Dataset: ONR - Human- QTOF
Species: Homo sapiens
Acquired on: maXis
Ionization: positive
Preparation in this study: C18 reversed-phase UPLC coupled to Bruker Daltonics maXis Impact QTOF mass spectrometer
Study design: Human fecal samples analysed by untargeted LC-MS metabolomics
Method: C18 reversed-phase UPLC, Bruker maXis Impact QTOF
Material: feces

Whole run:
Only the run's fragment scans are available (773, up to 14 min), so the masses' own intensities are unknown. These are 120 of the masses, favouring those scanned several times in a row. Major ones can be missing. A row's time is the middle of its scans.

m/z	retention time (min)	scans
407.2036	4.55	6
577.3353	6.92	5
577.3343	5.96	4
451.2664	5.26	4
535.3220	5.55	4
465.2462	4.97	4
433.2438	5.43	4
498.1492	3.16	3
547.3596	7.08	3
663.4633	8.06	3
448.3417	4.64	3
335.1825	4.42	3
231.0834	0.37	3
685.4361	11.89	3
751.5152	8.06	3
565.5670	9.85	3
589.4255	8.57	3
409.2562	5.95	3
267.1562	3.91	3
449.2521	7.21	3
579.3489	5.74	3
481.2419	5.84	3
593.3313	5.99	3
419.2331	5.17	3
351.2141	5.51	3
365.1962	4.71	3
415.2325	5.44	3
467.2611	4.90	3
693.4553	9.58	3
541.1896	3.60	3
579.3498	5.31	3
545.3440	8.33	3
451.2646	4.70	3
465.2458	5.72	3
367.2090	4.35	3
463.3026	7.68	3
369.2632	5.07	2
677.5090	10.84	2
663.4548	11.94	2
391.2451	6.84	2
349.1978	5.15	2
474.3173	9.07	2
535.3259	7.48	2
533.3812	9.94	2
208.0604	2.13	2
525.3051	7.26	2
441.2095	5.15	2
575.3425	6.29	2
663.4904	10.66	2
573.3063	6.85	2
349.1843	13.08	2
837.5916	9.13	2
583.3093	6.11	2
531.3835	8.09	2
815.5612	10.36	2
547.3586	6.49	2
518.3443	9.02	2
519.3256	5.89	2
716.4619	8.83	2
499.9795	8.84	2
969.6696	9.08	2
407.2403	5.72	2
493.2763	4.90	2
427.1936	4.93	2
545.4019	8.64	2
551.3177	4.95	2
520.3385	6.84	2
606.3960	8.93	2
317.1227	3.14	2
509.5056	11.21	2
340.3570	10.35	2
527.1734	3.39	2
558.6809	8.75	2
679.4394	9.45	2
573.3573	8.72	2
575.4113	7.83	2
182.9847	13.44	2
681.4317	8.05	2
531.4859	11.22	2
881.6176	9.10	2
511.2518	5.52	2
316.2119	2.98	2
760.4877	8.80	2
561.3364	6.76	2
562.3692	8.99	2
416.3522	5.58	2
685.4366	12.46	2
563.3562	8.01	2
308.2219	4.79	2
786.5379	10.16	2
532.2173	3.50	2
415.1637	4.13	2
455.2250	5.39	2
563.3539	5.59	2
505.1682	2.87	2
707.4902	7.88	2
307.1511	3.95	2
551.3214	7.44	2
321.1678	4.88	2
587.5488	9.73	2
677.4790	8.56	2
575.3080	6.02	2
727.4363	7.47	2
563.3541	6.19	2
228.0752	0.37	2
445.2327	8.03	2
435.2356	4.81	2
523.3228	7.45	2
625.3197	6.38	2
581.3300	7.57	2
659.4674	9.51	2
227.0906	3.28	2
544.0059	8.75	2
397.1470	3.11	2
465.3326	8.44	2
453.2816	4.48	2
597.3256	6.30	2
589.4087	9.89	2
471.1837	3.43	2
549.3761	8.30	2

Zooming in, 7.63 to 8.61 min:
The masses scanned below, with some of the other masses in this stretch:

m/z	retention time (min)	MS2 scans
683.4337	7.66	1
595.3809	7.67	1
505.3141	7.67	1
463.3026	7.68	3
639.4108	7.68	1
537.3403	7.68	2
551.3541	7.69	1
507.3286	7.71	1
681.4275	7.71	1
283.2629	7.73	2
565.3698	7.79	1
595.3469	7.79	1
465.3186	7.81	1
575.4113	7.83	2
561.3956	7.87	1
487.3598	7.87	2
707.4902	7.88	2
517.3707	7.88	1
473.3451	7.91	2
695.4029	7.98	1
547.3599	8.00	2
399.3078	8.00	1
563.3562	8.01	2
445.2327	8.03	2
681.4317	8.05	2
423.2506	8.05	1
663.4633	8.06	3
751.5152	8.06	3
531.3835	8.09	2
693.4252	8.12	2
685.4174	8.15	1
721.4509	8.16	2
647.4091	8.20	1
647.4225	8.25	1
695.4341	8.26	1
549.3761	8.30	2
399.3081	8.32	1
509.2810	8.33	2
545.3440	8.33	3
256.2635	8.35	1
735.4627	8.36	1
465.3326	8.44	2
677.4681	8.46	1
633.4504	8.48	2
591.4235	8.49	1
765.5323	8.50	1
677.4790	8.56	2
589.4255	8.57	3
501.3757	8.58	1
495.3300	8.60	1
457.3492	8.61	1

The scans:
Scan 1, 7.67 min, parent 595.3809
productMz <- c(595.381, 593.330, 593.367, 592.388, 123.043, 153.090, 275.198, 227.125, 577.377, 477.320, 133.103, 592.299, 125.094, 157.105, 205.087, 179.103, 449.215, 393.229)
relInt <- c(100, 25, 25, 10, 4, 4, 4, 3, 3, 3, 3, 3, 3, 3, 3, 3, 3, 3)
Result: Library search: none. No formula scored well.

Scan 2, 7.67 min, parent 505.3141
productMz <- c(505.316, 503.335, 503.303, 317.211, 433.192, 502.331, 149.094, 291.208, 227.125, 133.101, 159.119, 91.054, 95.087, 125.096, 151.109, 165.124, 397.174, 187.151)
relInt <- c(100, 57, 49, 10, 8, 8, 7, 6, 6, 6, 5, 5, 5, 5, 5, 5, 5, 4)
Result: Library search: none. No formula scored well. Fragments with one fitting formula: 133.101 C10H13+, 125.096 C8H13O+, 91.054 C7H7+.

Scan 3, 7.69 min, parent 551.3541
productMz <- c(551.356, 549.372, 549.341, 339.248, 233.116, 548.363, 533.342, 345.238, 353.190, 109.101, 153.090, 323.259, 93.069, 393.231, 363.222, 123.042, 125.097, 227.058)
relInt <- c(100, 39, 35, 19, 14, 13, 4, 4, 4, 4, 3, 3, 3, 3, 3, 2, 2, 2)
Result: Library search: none. No formula scored well. Neutral losses: H2O to 533.342. Fragments with one fitting formula: 125.097 C8H13O+, 109.101 C8H13+, 93.069 C7H9+.

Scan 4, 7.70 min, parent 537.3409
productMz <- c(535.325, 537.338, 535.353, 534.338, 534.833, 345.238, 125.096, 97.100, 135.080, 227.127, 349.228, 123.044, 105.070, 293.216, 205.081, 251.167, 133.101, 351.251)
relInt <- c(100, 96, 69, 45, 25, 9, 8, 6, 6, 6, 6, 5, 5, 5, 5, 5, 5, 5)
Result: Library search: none. No formula scored well. Fragments with one fitting formula: 125.096 C8H13O+, 123.044 C7H7O2+, 105.070 C8H9+, 97.100 C7H13+.

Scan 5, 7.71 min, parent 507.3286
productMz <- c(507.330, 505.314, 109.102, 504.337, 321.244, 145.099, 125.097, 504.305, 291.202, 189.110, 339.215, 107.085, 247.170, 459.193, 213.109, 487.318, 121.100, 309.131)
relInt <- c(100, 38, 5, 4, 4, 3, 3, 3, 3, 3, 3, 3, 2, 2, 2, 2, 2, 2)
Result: Ion formula probably C27H48NaO7+.

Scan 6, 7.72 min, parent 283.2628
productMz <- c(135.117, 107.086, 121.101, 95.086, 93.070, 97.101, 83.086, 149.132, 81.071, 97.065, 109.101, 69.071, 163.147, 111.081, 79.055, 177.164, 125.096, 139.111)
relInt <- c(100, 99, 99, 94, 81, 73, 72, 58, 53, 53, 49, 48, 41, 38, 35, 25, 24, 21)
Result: Ion C18H35O2+, likely [M+H]+ of C18H34O2; structure open. (p = 0.86).
Assigned peaks:
81.071 C6H9+
83.086 C6H11+
93.070 C7H9+
95.086 C7H11+
97.065 C6H9O+
97.101 C7H13+
107.086 C8H11+
109.101 C8H13+
111.081 C7H11O+
121.101 C9H13+
125.096 C8H13O+
135.117 C10H15+
149.132 C11H17+

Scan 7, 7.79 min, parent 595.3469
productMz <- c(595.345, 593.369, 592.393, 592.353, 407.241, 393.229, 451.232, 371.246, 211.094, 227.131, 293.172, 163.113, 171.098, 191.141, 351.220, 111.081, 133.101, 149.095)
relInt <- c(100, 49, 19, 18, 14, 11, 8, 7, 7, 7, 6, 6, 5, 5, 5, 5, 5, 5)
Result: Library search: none. No formula scored well. Fragments with one fitting formula: 133.101 C10H13+, 111.081 C7H11O+.

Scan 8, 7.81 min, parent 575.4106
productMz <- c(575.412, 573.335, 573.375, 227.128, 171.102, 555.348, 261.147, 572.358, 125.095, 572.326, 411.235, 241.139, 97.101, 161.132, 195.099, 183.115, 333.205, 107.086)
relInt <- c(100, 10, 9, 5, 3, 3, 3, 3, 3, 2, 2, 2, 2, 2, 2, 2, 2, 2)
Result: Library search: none. No formula scored well. Fragments with one fitting formula: 161.132 C12H17+, 107.086 C8H11+, 97.101 C7H13+.

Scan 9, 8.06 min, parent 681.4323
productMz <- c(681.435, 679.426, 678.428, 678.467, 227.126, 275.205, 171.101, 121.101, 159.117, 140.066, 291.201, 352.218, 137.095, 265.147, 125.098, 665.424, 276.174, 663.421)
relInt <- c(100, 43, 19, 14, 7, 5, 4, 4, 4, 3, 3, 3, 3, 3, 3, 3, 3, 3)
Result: Ion formula probably C39H62NaO8+. A better scan would help confirm this.

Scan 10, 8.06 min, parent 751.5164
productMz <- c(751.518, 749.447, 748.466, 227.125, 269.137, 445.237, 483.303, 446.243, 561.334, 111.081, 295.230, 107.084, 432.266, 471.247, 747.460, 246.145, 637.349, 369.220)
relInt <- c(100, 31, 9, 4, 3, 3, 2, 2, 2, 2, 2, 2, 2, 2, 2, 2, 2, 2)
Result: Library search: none. No formula scored well. Fragments with one fitting formula: 111.081 C7H11O+.

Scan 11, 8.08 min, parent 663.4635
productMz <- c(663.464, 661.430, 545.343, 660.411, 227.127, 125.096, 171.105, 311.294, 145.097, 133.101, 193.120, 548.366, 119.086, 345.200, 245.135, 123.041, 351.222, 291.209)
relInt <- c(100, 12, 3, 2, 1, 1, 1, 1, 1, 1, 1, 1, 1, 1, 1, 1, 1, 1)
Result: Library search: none. No formula scored well. Fragments with one fitting formula: 133.101 C10H13+, 125.096 C8H13O+, 119.086 C9H11+.

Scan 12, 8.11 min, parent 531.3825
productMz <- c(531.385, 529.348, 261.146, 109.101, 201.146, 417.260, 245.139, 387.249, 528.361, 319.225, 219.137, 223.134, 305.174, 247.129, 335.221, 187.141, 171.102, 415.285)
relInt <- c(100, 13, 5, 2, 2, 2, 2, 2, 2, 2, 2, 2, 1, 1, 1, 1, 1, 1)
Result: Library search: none. No formula scored well. Fragments with one fitting formula: 171.102 C9H15O3+, 109.101 C8H13+.

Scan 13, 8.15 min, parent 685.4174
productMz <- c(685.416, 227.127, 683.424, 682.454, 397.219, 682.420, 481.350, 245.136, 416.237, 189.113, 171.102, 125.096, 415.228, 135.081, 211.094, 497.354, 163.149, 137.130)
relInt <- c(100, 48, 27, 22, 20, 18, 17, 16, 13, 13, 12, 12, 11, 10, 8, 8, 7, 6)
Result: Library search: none. No formula scored well. Fragments with one fitting formula: 163.149 C12H19+.

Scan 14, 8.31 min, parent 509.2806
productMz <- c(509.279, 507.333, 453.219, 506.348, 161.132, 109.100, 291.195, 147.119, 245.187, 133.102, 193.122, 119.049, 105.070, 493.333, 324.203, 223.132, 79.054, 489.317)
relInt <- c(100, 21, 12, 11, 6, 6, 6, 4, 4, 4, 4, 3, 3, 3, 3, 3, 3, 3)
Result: Ion formula probably C29H43NaO4P+. Another ion of the same compound would help confirm this.

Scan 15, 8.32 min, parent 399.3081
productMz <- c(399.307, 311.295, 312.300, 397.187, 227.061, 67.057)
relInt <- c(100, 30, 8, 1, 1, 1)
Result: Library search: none. Candidate ion formulas, none certain: C23H43O5+, score 0.26.

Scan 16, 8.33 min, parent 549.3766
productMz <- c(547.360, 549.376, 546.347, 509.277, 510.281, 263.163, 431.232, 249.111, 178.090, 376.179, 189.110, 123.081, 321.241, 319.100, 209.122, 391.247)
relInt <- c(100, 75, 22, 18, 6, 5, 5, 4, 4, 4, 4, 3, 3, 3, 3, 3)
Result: Ion formula probably C30H54NaO7+. Another ion of the same compound would help confirm this.

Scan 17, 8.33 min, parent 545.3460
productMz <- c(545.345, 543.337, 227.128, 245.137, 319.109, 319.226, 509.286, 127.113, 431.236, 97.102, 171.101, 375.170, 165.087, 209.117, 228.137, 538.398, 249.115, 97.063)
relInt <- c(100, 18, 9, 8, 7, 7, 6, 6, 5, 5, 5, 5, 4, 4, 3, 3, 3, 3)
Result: Ion formula probably C30H50NaO7+. A better scan would help confirm this.

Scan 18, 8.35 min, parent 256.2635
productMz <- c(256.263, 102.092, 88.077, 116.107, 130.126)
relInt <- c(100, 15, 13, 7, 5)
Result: Likely Palmitamide, CCCCCCCCCCCCCCCC(N)=O or a close isomer (C16H33NO, [M+H]+). (p = 0.77). Class: Fatty Acyls.
Assigned peaks:
102.092 C5H12NO+
116.107 C6H14NO+
256.263 C16H34NO+ precursor

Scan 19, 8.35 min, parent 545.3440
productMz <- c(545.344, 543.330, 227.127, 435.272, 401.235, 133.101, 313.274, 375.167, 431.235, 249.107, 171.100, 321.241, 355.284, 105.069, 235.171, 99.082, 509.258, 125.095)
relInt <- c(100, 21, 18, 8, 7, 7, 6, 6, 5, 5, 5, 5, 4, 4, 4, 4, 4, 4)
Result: Ion formula probably C32H49O7+. A better scan would help confirm this.

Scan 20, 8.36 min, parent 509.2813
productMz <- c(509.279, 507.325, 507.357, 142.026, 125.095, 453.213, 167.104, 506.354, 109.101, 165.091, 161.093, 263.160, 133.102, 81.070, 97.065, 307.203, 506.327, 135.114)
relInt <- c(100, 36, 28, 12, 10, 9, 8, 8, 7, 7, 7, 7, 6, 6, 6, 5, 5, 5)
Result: Ion formula probably C29H43NaO4P+. Another ion of the same compound would help confirm this.

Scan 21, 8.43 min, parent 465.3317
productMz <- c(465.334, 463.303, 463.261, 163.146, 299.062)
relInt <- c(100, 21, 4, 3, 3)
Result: Ion formula probably C29H46NaO3+. Another ion of the same compound would help confirm this.

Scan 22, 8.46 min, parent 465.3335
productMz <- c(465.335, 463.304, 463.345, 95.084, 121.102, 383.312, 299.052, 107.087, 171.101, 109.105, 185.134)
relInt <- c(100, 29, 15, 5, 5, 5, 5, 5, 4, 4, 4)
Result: Ion formula probably C29H46NaO3+. Another ion of the same compound would help confirm this.

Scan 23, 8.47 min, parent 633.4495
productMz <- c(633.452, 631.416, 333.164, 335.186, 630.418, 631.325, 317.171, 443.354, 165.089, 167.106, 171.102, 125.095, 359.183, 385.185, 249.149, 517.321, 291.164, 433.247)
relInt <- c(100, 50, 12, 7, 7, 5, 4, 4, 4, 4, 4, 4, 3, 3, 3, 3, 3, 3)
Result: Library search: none. No formula scored well. Fragments with one fitting formula: 171.102 C9H15O3+.

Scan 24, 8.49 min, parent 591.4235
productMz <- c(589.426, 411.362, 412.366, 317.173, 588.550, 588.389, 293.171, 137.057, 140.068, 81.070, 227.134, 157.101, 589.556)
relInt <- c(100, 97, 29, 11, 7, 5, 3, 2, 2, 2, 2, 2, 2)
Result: Ion C35H59O7+, likely [M+H]+ of C35H58O7; structure open.

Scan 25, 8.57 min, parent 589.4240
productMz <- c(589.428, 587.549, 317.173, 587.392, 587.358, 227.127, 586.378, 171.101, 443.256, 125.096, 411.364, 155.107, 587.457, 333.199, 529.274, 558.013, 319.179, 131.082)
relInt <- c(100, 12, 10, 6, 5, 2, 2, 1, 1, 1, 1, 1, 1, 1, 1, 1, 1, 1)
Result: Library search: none. No formula scored well. Fragments with one fitting formula: 155.107 C9H15O2+, 125.096 C8H13O+.

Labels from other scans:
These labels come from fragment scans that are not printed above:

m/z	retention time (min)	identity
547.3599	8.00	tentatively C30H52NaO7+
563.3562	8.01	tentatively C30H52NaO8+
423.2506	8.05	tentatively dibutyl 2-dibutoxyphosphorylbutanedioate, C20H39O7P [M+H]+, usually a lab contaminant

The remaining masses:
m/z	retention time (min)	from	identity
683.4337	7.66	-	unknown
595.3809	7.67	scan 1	unknown
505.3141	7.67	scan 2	unknown
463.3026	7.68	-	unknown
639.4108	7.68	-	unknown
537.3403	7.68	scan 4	unknown
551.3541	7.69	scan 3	unknown
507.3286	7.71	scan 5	tentatively C27H48NaO7+
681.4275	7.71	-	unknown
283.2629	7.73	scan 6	probably C18H34O2 [M+H]+
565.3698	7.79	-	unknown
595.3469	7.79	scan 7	unknown
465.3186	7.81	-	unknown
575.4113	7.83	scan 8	unknown
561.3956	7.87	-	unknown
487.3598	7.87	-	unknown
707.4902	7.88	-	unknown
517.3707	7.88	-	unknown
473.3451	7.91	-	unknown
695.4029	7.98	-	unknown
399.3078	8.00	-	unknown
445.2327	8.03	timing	probably [M+Na]+ of the molecule that gives 423.2506 (tentatively dibutyl 2-dibutoxyphosphorylbutanedioate), usually a lab contaminant
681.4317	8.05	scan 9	tentatively C39H62NaO8+
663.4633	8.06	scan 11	unknown
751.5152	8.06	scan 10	unknown
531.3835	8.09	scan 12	unknown
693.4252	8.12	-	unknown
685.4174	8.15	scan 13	unknown
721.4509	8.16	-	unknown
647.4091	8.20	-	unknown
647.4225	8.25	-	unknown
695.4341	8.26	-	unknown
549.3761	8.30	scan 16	tentatively C30H54NaO7+
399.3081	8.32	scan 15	unknown
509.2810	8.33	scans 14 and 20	tentatively C29H43NaO4P+
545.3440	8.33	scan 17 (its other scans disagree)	tentatively C30H50NaO7+
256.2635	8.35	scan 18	likely Palmitamide or an isomer, C16H33NO [M+H]+, usually a lab contaminant
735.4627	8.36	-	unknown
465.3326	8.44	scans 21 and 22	tentatively C29H46NaO3+
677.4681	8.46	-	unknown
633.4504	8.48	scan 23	unknown
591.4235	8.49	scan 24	probably C35H58O7 [M+H]+
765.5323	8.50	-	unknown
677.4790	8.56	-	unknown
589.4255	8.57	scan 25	unknown
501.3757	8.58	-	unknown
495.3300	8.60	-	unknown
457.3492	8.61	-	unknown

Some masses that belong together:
- At 8.05 min, 2 masses probably come from one molecule, tentatively dibutyl 2-dibutoxyphosphorylbutanedioate (C20H39O7P), usually a lab contaminant: 423.2506 [M+H]+ and 445.2327 [M+Na]+.